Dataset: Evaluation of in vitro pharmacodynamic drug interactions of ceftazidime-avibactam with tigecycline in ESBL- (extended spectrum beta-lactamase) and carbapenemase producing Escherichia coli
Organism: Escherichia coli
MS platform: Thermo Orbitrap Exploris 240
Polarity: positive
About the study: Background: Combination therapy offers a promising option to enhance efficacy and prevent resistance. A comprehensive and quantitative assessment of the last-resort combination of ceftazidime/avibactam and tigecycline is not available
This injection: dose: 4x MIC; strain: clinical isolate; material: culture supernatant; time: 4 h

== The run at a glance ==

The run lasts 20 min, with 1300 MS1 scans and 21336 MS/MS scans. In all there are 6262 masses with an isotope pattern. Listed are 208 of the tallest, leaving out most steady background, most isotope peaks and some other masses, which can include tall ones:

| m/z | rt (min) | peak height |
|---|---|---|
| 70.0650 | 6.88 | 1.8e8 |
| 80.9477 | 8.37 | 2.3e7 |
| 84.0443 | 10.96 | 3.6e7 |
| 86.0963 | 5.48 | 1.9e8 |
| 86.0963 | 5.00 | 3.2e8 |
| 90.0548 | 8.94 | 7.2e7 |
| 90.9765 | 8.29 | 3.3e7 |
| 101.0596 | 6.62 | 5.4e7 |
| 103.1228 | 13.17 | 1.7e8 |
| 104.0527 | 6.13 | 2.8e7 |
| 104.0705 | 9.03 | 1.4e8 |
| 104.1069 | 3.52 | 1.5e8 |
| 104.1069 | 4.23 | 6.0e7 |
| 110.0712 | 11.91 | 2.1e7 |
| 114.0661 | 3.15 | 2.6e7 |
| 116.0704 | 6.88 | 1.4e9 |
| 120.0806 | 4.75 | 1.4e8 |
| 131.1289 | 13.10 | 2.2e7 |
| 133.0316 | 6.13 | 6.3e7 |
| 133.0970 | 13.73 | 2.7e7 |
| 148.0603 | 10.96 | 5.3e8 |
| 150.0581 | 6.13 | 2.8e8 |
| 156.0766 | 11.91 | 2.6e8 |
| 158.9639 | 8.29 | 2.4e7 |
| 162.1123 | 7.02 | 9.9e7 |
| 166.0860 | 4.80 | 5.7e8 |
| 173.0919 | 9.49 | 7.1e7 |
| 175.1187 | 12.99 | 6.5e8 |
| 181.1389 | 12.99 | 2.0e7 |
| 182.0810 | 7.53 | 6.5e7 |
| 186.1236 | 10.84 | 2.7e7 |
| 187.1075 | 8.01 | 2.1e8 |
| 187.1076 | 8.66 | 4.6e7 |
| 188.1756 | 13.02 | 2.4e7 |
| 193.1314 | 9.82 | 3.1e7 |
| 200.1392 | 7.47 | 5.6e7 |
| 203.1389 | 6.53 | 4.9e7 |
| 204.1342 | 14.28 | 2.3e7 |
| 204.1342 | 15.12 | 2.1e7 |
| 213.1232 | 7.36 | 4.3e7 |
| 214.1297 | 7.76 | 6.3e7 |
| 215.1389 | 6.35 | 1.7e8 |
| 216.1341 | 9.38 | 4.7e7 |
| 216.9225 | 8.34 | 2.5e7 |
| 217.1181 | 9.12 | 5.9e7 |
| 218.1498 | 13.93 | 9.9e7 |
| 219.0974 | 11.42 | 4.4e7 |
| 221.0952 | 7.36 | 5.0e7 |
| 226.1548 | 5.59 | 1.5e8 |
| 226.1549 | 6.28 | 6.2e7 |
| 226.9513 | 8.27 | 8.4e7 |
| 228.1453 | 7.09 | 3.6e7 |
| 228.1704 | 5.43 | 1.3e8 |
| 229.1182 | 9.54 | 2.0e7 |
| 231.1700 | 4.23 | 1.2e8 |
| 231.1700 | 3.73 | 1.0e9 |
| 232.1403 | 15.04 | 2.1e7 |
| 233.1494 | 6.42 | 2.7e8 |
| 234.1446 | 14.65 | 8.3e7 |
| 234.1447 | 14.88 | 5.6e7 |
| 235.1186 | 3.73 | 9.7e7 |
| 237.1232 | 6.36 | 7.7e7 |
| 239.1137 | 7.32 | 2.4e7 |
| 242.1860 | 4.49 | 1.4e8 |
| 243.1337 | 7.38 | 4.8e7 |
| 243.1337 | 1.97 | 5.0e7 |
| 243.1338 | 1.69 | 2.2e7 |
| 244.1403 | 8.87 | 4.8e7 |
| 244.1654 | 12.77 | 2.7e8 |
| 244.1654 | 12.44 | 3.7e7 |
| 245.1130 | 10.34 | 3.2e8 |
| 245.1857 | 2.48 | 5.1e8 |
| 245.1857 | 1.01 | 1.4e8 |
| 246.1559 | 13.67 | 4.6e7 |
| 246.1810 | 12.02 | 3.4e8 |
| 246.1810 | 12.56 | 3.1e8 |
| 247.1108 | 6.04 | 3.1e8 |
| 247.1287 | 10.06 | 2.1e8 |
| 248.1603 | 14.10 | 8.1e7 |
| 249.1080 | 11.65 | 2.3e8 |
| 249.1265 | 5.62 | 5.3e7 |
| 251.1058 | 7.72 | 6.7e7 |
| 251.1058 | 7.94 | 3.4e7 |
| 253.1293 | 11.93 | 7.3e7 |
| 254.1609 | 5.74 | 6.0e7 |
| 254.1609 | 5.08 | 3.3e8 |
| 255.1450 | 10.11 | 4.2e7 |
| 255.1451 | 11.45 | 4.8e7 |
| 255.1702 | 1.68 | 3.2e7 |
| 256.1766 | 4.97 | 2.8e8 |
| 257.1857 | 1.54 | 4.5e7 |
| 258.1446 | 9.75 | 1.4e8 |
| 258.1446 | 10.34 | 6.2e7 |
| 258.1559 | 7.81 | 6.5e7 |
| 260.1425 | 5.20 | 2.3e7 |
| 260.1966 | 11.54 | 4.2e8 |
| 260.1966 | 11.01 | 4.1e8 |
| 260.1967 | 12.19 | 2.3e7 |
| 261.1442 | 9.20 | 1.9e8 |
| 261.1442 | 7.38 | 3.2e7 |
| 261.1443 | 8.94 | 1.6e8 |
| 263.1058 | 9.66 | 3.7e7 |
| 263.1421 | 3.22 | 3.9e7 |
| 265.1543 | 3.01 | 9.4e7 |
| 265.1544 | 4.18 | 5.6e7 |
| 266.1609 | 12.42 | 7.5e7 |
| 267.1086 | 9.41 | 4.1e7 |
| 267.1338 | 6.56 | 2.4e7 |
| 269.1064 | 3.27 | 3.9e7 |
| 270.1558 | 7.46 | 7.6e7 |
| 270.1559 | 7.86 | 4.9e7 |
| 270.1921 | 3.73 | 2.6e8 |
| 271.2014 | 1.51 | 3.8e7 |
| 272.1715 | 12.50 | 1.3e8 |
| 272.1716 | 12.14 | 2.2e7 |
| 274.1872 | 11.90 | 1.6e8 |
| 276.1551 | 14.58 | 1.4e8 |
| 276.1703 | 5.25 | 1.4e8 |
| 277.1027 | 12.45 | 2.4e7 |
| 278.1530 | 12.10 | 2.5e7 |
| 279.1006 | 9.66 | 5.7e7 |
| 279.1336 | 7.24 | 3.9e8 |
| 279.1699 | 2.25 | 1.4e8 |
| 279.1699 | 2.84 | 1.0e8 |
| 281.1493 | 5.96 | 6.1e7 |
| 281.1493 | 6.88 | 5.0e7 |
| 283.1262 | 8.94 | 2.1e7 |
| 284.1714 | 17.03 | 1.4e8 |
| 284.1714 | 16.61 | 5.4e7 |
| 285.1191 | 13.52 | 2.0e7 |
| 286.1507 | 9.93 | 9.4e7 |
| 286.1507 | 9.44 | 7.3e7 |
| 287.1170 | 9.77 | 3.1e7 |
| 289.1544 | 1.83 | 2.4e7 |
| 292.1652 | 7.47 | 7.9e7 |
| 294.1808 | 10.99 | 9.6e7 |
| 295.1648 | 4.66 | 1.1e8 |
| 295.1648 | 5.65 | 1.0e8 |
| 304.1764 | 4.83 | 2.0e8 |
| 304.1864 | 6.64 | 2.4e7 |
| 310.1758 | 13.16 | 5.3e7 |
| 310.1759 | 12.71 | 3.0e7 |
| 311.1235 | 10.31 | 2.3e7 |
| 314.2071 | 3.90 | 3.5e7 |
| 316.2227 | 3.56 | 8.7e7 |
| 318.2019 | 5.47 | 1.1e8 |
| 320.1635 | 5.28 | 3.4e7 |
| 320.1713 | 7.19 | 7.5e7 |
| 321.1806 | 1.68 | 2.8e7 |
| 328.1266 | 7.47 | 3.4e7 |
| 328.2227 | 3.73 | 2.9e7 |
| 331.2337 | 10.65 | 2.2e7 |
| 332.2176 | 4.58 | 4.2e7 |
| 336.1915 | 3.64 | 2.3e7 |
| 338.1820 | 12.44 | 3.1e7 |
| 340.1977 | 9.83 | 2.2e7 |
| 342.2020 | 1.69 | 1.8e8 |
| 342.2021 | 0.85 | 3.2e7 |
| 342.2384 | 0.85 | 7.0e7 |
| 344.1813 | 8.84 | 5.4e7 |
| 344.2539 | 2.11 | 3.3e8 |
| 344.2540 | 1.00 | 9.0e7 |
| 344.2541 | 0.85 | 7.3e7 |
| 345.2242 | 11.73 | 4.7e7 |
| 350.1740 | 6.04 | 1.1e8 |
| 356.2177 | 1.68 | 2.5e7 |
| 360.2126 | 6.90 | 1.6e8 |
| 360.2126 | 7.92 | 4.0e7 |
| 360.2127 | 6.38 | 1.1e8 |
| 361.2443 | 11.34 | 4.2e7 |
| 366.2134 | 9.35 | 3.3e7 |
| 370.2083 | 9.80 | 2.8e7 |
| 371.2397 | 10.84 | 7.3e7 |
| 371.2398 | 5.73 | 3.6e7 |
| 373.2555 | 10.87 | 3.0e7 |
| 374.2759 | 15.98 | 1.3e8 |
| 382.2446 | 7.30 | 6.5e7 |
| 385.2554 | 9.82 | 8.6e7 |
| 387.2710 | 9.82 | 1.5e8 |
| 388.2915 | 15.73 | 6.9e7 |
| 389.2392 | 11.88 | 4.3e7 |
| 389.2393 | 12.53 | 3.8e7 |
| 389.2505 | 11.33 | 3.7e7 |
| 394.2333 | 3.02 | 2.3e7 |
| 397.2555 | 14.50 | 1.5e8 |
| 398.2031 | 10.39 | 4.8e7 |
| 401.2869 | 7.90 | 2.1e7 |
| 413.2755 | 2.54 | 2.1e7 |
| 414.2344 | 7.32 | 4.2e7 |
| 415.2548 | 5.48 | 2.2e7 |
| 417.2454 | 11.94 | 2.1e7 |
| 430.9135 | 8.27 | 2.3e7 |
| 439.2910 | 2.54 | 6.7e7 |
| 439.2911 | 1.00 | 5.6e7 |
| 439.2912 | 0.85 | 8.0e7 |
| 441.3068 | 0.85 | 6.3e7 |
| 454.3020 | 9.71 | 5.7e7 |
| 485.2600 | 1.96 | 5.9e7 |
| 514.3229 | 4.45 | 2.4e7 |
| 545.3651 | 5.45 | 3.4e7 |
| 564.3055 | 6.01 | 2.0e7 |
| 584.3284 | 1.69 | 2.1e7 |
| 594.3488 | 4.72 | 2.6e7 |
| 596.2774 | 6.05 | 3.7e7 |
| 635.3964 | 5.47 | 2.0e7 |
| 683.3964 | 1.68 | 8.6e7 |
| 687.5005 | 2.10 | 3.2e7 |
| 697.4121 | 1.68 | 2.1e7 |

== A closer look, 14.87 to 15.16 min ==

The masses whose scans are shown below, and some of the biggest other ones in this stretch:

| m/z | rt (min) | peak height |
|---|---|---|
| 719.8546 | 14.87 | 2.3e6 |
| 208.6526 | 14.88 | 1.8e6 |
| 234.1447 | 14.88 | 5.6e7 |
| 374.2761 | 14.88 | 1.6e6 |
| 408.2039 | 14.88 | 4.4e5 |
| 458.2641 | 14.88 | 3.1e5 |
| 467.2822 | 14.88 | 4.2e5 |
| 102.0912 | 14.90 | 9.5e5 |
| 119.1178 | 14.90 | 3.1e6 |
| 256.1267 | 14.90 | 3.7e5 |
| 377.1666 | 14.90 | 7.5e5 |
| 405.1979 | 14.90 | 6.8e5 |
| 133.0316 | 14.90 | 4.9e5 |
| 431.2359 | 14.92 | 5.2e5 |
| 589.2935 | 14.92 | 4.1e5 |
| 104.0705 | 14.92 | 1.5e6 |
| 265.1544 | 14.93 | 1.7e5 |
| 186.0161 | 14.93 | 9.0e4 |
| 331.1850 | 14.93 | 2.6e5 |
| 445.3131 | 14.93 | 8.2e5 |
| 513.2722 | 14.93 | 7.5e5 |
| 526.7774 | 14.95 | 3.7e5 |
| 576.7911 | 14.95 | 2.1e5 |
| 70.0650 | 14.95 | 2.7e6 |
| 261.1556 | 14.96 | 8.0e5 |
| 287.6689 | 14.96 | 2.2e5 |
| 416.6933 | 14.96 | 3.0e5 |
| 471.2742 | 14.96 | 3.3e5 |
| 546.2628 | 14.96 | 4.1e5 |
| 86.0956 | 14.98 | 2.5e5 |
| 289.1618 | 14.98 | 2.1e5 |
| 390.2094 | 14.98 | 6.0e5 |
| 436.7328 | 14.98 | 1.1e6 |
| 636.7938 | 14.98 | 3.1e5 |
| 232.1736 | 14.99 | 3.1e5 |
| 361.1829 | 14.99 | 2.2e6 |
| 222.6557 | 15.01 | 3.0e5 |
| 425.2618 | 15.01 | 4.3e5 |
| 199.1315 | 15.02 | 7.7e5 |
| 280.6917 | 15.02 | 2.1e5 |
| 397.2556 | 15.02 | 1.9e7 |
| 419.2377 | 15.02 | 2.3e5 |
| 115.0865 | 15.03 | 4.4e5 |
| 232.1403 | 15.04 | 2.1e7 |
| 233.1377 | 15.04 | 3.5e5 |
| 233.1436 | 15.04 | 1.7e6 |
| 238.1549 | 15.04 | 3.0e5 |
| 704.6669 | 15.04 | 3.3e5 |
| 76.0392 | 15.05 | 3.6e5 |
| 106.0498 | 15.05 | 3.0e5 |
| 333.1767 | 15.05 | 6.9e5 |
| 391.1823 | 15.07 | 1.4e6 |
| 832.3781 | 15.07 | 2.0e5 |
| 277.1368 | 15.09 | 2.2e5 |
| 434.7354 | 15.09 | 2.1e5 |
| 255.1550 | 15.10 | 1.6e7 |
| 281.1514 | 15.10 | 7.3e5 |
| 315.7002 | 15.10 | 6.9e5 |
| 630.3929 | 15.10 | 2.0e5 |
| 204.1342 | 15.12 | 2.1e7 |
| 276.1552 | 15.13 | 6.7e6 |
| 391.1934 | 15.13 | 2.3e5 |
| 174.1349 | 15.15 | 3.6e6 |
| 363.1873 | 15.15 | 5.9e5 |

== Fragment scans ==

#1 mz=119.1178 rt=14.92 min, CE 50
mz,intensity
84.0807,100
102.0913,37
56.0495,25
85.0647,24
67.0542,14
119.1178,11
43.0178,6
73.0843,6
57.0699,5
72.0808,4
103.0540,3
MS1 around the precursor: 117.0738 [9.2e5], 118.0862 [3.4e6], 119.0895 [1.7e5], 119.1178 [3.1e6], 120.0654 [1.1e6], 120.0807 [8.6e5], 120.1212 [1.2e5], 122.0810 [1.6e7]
Likely formula C5H14N2O ([M+H]+, ion C5H15N2O+). (p = 0.82).
Chance of each structure for C5H14N2O [M+H]+:
  3-Hydroxycadaverine, NCCC(O)CCN (10%)
  1,4-diaminopentan-3-ol, CC(N)C(O)CCN (4%)
  something else (86%)
Annotated peaks:
  43.0178 C2H3O+
  56.0495 C3H6N+
  57.0699 C4H9+
  72.0808 C4H10N+
  84.0807 C5H10N+
  102.0913 C5H12NO+
  119.1178 C5H15N2O+ precursor

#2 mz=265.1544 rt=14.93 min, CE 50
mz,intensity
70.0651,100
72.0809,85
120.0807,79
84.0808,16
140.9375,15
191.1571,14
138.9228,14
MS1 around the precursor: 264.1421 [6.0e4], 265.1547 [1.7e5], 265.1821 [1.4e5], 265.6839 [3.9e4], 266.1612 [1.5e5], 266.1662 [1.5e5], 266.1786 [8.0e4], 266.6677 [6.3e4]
Likely formula C14H20N2O3 ([M+H]+, ion C14H21N2O3+). (p = 0.84).
Chance of each structure for C14H20N2O3 [M+H]+:
  CC(C)C(NC(=O)CNCc1ccccc1)C(=O)O (13%)
  Valylphenylalanine, CC(C)C(N)C(=O)NC(Cc1ccccc1)C(=O)O (5%)
  Phenylalanylvaline, CC(C)C(NC(=O)C(N)Cc1ccccc1)C(=O)O (4%)
  something else (78%)
Annotated peaks:
  70.0651 C4H8N+
  72.0809 C4H10N+
  84.0808 C5H10N+
  120.0807 C8H10N+

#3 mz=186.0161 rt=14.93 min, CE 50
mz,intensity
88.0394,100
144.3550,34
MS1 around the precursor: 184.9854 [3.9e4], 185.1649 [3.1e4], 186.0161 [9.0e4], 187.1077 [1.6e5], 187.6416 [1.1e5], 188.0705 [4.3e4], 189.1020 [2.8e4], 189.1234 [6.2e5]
[M+H]+ of C3H8NO6P, probably O-phosphoserine, NC(COP(=O)(O)O)C(=O)O. A better scan would help confirm this. (p = 0.83).
Chance of each structure for C3H8NO6P [M+H]+:
  O-phosphoserine, NC(COP(=O)(O)O)C(=O)O (83%)
  something else (17%)
Annotated peaks:
  88.0394 C3H6NO2+

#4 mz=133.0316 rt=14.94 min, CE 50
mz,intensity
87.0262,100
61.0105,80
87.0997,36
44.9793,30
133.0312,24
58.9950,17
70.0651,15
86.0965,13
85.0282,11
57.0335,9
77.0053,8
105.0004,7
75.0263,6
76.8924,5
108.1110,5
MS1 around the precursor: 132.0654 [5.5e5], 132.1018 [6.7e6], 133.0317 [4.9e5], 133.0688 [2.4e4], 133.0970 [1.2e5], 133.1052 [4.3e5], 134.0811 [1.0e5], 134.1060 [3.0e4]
Losses from the precursor: CH2O2 to 87.0262. By mass alone: 85.0282 C4H5O2+, 57.0335 C3H5O+. The spectrum may be mixed.

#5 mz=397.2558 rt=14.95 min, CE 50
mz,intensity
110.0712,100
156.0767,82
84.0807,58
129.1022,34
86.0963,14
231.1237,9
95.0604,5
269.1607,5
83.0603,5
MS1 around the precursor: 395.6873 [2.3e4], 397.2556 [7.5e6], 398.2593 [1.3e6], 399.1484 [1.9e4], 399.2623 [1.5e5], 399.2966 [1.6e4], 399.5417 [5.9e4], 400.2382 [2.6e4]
Tentatively CC(C)CC(NC(=O)C(Cc1cnc[nH]1)NC(=O)C(N)CCCCN)C(=O)O or a related isomer (C18H32N6O4, [M+H]+). (p = 0.53).
Annotated peaks:
  83.0603 C4H7N2+
  84.0807 C5H10N+
  86.0963 C5H12N+
  95.0604 C5H7N2+
  110.0712 C5H8N3+
  129.1022 C6H13N2O+
  156.0767 C6H10N3O2+
  269.1607 C12H21N4O3+

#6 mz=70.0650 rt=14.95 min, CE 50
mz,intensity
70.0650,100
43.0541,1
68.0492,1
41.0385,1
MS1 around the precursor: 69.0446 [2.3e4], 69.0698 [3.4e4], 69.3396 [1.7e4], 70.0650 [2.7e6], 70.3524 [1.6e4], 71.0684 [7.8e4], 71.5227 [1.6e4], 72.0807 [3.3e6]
Ion formula C4H8N+; adduct and structure open. Possibly formed in the source. (p = 0.99).
Annotated peaks:
  41.0385 C3H5+
  43.0541 C3H7+
  70.0650 C4H8N+ precursor

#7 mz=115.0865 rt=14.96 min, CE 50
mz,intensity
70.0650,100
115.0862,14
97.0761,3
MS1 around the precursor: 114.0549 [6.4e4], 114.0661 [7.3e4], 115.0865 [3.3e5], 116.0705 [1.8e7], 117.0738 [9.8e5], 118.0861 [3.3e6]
Ion formula C5H11N2O+; adduct and structure open. (p = 1.00).
Chance of each structure:
  3-aminopiperidin-2-one, NC1CCCNC1=O as [M+H]+ (27%)
  Ornithine, NCCCC(N)C(=O)O as [M+H-H2O]+ (27%)
  prolinamide, NC(=O)C1CCCN1 as [M+H]+ (7%)
  something else (39%)
Annotated peaks:
  70.0650 C4H8N+
  115.0862 C5H11N2O+ precursor

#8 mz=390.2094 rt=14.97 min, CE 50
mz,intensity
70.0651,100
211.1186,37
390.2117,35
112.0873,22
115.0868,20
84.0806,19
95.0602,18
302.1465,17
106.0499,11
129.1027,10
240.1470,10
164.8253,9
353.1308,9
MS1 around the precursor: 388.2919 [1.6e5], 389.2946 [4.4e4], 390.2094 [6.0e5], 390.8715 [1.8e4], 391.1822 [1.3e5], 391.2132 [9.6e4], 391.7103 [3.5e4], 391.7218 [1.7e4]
Likely formula C14H27N7O6 ([M+H]+, ion C14H28N7O6+). (p = 0.77).
Annotated peaks:
  70.0651 C4H8N+
  84.0806 C5H10N+
  95.0602 C5H7N2+
  106.0499 C3H8NO3+
  112.0873 C5H10N3+
  115.0868 C5H11N2O+
  129.1027 C6H13N2O+
  211.1186 C9H15N4O2+
  302.1465 C11H20N5O5+
  390.2117 C14H28N7O6+ precursor

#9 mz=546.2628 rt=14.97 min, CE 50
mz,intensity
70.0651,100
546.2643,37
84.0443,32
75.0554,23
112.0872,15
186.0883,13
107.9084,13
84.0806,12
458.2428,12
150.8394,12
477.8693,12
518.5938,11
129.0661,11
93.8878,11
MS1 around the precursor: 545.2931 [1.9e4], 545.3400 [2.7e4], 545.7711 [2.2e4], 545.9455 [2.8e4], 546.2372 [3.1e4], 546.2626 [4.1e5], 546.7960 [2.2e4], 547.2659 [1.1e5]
Likely formula C20H35N9O9 ([M+H]+, ion C20H36N9O9+). (p = 0.86).
Annotated peaks:
  70.0651 C4H8N+
  75.0554 C2H7N2O+
  84.0443 C4H6NO+
  84.0806 C5H10N+
  112.0872 C5H10N3+
  129.0661 C5H9N2O2+
  546.2643 C20H36N9O9+ precursor

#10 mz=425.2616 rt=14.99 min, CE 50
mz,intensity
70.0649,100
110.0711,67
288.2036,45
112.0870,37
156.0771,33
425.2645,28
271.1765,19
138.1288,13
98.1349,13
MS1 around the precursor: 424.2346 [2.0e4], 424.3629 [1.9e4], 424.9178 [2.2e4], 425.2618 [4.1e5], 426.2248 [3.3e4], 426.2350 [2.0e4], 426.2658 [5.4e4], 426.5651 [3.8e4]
Tentatively CCC(C)C(NC(=O)C(N)CCCN=C(N)N)C(=O)NC(Cc1cnc[nH]1)C(=O)O or a related isomer (C18H32N8O4, [M+H]+). (p = 0.52).
Annotated peaks:
  70.0649 C4H8N+
  110.0711 C5H8N3+
  112.0870 C5H10N3+
  156.0771 C6H10N3O2+
  271.1765 C12H23N4O3+
  288.2036 C12H26N5O3+
  425.2645 C18H33N8O4+ precursor

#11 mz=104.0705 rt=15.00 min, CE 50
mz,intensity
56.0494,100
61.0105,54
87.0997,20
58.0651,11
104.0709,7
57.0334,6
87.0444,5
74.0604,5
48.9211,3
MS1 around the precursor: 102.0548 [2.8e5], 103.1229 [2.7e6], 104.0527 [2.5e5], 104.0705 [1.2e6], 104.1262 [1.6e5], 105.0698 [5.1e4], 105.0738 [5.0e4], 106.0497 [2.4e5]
Likely formula C4H9NO2 ([M+H]+, ion C4H10NO2+). (p = 0.86).
Chance of each structure for C4H9NO2 [M+H]+:
  (3-aminooxetan-3-yl)methanol, NC1(CO)COC1 (11%)
  something else (89%)
Annotated peaks:
  56.0494 C3H6N+
  57.0334 C3H5O+
  58.0651 C3H8N+
  74.0604 C3H8NO+
  87.0444 C4H7O2+
  104.0709 C4H10NO2+ precursor

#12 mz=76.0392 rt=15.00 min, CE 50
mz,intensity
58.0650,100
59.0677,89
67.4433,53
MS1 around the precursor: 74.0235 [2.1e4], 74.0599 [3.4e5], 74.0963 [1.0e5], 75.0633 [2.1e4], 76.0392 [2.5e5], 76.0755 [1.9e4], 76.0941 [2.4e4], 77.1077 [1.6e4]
Ion formula probably C2H6NO2+. Much of the strong signal is not assigned to this ion.

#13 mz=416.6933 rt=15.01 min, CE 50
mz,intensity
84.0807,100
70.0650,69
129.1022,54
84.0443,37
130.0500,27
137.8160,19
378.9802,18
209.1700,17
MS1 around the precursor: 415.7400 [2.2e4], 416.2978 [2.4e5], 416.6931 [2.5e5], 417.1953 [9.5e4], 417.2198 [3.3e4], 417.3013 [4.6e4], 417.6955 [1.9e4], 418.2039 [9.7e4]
By mass alone: 130.0500 C5H8NO3+, 129.1022 C6H13N2O+, 84.0807 C5H10N+, 84.0443 C4H6NO+, 70.0650 C4H8N+. Commonly read as 84.0807 (lysine or pipecolate immonium), 84.0443 (glutamate or glutamine fragment), 70.0650 (proline immonium), though other structures fit. The spectrum may be mixed.

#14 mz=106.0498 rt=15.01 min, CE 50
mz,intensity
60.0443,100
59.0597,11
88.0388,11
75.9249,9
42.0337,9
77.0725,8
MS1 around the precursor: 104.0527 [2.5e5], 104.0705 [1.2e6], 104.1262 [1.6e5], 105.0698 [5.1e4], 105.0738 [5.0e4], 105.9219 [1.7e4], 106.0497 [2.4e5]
[M+H]+ of C3H7NO3, probably SERINE, NC(CO)C(=O)O. (p = 0.71).
Chance of each structure for C3H7NO3 [M+H]+:
  SERINE, NC(CO)C(=O)O (71%)
  something else (29%)
Annotated peaks:
  42.0337 C2H4N+
  60.0443 C2H6NO+
  88.0388 C3H6NO2+

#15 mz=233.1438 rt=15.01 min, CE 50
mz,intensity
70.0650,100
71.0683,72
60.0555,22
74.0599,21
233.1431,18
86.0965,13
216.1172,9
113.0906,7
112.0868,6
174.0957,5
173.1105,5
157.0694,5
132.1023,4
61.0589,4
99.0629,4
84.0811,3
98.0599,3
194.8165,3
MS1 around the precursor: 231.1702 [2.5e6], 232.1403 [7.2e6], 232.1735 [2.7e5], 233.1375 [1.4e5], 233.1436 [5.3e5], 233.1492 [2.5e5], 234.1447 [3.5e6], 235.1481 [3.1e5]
Tentatively Arginylglycine, N=C(N)NCCCC(N)C(=O)NCC(=O)O or a related isomer (C8H17N5O3, [M+H]+). What was isolated is the M+1 isotope of that ion. (p = 0.58)

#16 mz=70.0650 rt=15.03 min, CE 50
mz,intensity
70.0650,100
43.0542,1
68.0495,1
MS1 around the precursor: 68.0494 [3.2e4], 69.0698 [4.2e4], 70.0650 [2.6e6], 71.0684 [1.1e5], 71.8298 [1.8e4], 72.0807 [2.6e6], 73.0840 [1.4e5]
Ion formula C4H8N+; adduct and structure open. (p = 0.99).
Annotated peaks:
  43.0542 C3H7+
  70.0650 C4H8N+ precursor

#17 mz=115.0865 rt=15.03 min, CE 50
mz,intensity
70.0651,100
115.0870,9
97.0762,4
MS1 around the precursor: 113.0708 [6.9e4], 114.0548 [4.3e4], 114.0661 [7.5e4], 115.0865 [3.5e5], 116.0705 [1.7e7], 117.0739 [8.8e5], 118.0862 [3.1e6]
Ion formula C5H11N2O+; adduct and structure open. (p = 1.00).
Chance of each structure:
  3-aminopiperidin-2-one, NC1CCCNC1=O as [M+H]+ (14%)
  Ornithine, NCCCC(N)C(=O)O as [M+H-H2O]+ (14%)
  prolinamide, NC(=O)C1CCCN1 as [M+H]+ (7%)
  something else (65%)
Annotated peaks:
  70.0651 C4H8N+
  97.0762 C5H9N2+
  115.0870 C5H11N2O+ precursor

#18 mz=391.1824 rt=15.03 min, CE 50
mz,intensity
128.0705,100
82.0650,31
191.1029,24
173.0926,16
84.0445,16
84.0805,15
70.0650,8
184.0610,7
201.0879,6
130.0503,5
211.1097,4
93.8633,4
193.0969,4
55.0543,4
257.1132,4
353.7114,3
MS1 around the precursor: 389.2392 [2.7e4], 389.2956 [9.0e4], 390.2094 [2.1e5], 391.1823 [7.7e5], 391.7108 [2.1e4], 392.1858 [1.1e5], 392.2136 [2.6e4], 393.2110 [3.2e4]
Tentatively alanyl-gamma-glutamyl-meso-diaminopimelic acid, CC(N)C(=O)NC(CCC(=O)NC(CCCC(N)C(=O)O)C(=O)O)C(=O)O or a related isomer (C15H26N4O8, [M+H]+). (p = 0.62).
Annotated peaks:
  70.0650 C4H8N+
  82.0650 C5H8N+
  84.0445 C4H6NO+
  84.0805 C5H10N+
  128.0705 C6H10NO2+
  130.0503 C5H8NO3+
  173.0926 C7H13N2O3+
  184.0610 C8H10NO4+
  191.1029 C7H15N2O4+
  193.0969 C10H13N2O2+

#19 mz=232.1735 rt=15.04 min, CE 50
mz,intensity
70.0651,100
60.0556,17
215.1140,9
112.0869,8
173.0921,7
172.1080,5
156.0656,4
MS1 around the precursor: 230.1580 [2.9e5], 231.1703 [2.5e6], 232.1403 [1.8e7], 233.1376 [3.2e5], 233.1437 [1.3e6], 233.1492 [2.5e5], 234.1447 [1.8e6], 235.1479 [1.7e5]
Likely formula C11H22N2O3 ([M+H]+, ion C11H23N2O3+). What was isolated is the M+1 isotope of that ion. (p = 0.81) The spectrum may be mixed.

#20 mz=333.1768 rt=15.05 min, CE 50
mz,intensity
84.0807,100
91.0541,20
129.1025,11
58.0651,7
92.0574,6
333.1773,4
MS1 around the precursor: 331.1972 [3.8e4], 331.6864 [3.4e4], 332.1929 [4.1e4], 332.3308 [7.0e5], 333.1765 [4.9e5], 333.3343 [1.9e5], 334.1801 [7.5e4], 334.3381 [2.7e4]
Likely formula C13H24N4O6 ([M+H]+, ion C13H25N4O6+). (p = 0.84).
Annotated peaks:
  58.0651 C3H8N+
  84.0807 C5H10N+
  91.0541 C7H7+
  129.1025 C6H13N2O+
  333.1773 C13H25N4O6+ precursor

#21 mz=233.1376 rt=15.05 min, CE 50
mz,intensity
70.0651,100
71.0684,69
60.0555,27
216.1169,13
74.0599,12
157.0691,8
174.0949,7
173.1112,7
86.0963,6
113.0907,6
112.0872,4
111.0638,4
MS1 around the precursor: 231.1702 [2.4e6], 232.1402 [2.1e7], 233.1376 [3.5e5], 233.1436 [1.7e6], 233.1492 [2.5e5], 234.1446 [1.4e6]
By mass alone: 86.0963 C5H12N+, 74.0599 C3H8NO+, 70.0651 C4H8N+. Commonly read as 70.0651 (proline immonium), though other structures fit. The spectrum may be mixed.

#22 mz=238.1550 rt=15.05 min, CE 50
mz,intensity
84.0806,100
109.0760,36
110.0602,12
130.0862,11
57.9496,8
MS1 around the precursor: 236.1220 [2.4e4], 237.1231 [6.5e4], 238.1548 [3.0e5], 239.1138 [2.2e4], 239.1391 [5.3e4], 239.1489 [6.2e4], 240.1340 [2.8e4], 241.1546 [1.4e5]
Likely formula C12H19N3O2 ([M+H]+, ion C12H20N3O2+). (p = 0.85). Likely class: Carboxylic acids and derivatives.
Chance of each structure for C12H19N3O2 [M+H]+:
  2-amino-6-(pyridin-2-ylmethylamino)hexanoic acid, NC(CCCCNCc1ccccn1)C(=O)O (49%)
  something else (51%)
Annotated peaks:
  84.0806 C5H10N+
  109.0760 C6H9N2+
  110.0602 C6H8NO+
  130.0862 C6H12NO2+

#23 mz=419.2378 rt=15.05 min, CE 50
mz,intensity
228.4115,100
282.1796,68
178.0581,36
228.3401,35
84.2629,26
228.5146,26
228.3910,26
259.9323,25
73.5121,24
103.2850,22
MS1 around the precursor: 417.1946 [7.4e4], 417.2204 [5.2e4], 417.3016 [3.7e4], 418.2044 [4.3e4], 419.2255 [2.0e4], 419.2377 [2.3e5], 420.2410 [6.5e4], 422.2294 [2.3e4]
Elutes with scan 5, and together they fit one molecule, C18H32N6O4, as [M+H]+ there and [M+Na]+ here. So this ion is probably C18H32N6NaO4+.

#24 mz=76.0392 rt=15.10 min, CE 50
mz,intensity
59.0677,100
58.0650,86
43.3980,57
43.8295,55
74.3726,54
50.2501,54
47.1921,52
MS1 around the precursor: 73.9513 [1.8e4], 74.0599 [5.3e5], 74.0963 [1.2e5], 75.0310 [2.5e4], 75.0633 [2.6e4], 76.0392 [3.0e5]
Ion formula probably C2H6NO2+. Much of the strong signal is not assigned to this ion.

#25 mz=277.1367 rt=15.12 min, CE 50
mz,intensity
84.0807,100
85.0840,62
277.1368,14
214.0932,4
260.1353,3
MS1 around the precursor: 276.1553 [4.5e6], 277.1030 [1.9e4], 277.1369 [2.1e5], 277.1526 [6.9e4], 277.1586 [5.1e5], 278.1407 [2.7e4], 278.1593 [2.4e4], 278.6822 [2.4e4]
Likely formula C9H22N2O6 ([M+Na]+, ion C9H22N2NaO6+). Another ion of the same compound would help confirm this. (p = 0.91).
Annotated peaks:
  84.0807 C5H10N+
  277.1368 C9H22N2NaO6+ precursor

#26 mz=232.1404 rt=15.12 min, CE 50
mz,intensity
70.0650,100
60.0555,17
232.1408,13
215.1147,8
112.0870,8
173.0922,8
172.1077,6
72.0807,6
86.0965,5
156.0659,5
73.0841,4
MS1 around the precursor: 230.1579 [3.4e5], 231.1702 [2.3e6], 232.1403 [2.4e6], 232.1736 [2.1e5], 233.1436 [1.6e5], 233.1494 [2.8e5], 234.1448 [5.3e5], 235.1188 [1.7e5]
Tentatively Arginylglycine, N=C(N)NCCCC(N)C(=O)NCC(=O)O or a related isomer (C8H17N5O3, [M+H]+). (p = 0.64).
Annotated peaks:
  70.0650 C4H8N+
  72.0807 C4H10N+
  86.0965 C5H12N+
  112.0870 C5H10N3+
  172.1077 C7H14N3O2+
  173.0922 C7H13N2O3+
  232.1408 C8H18N5O3+ precursor

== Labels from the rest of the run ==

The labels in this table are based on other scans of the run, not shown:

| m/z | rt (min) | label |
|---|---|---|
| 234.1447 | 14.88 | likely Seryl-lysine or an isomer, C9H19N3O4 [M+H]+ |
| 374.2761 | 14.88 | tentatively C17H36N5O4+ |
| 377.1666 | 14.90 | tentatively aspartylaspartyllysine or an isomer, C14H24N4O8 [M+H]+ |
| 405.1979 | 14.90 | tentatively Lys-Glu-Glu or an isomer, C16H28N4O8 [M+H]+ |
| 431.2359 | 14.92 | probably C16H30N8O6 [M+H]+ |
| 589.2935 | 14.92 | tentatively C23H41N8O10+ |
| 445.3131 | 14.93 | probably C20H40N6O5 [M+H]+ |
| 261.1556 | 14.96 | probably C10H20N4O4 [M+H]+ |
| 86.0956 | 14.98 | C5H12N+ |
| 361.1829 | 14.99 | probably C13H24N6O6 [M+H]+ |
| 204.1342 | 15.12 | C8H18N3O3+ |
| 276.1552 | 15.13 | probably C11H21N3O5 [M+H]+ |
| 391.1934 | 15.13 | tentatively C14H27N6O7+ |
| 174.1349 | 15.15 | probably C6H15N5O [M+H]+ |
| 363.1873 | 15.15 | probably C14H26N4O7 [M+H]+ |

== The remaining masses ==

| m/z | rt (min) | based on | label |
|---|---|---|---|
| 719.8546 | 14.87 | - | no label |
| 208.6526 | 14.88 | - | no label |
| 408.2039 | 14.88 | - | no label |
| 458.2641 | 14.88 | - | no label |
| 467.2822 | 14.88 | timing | probably [2M+H]+ of the molecule that gives 234.1447 (likely Seryl-lysine or an isomer) |
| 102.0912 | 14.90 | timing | probably [M+H-NH3]+ of the molecule that gives 119.1178 (C5H14N2O) |
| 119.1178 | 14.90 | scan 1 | probably C5H14N2O [M+H]+ |
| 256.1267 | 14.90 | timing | probably [M+Na]+ of the molecule that gives 234.1447 (likely Seryl-lysine or an isomer) |
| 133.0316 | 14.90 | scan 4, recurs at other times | no label (perhaps background, or a peak's tail) |
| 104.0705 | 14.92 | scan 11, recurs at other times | probably C4H9NO2 [M+H]+ (perhaps background, or a peak's tail) |
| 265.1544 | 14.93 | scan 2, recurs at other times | probably C14H20N2O3 [M+H]+ (perhaps background, or a peak's tail) |
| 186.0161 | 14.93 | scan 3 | likely O-phosphoserine, C3H8NO6P [M+H]+ |
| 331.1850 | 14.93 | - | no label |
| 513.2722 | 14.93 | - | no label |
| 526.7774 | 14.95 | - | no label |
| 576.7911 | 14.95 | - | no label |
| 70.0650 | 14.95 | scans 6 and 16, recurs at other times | C4H8N+ (perhaps background, or a peak's tail) |
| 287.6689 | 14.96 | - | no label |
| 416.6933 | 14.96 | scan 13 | no label |
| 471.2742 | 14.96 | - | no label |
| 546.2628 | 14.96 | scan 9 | probably C20H35N9O9 [M+H]+ |
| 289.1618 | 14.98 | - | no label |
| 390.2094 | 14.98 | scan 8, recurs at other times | probably C14H27N7O6 [M+H]+ (perhaps background, or a peak's tail) |
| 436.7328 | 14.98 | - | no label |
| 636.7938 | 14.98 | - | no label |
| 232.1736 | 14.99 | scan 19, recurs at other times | perhaps an isotope peak of C11H23N2O3+ (perhaps background, or a peak's tail) |
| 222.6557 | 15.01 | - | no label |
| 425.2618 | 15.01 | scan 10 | tentatively CCC(C)C(NC(=O)C(N)CCCN=C(N)N)C(=O)NC(Cc1cnc[nH]1)C(=O)O or an isomer, C18H32N8O4 [M+H]+ |
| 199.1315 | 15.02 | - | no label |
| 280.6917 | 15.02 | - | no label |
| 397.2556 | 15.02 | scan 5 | tentatively CC(C)CC(NC(=O)C(Cc1cnc[nH]1)NC(=O)C(N)CCCCN)C(=O)O or an isomer, C18H32N6O4 [M+H]+ |
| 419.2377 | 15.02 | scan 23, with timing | probably [M+Na]+ of the molecule that gives 397.2556 (C18H32N6O4) |
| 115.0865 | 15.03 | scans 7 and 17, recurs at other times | C5H11N2O+ (perhaps background, or a peak's tail) |
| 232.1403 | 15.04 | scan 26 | tentatively Arginylglycine or an isomer, C8H17N5O3 [M+H]+ |
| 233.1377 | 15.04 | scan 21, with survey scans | probably an isotope peak of 232.1403 |
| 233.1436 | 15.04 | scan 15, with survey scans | probably an isotope peak of 232.1403 |
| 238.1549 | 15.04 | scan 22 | probably C12H19N3O2 [M+H]+ |
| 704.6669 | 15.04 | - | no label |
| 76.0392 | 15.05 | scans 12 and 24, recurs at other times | tentatively C2H6NO2+ (the spectrum may be mixed) (perhaps background, or a peak's tail) |
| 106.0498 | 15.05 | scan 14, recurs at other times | likely SERINE, C3H7NO3 [M+H]+ (perhaps background, or a peak's tail) |
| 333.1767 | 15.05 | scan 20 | probably C13H24N4O6 [M+H]+ |
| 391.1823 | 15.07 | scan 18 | tentatively alanyl-gamma-glutamyl-meso-diaminopimelic acid or an isomer, C15H26N4O8 [M+H]+ |
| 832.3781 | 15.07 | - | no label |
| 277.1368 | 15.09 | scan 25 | probably C9H22N2O6 [M+Na]+ |
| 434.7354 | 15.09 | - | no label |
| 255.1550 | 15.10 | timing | probably [M+H]+ of the molecule that gives 277.1368 (C9H22N2O6) |
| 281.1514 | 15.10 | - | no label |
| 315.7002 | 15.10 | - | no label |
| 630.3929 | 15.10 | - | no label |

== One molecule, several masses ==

- At 14.88 min, 3 masses probably come from one molecule, likely Seryl-lysine or an isomer (C9H19N3O4): 234.1447 [M+H]+, 256.1267 [M+Na]+ and 467.2822 [2M+H]+.
- At 14.90 min, 2 masses probably come from one molecule, C5H14N2O: 119.1178 [M+H]+ and 102.0912 [M+H-NH3]+.
- At 15.02 min, 2 masses probably come from one molecule, tentatively CC(C)CC(NC(=O)C(Cc1cnc[nH]1)NC(=O)C(N)CCCCN)C(=O)O or an isomer (C18H32N6O4): 397.2556 [M+H]+ and 419.2377 [M+Na]+.
- At 15.09 min, 2 masses probably come from one molecule, C9H22N2O6: 277.1368 [M+Na]+ and 255.1550 [M+H]+.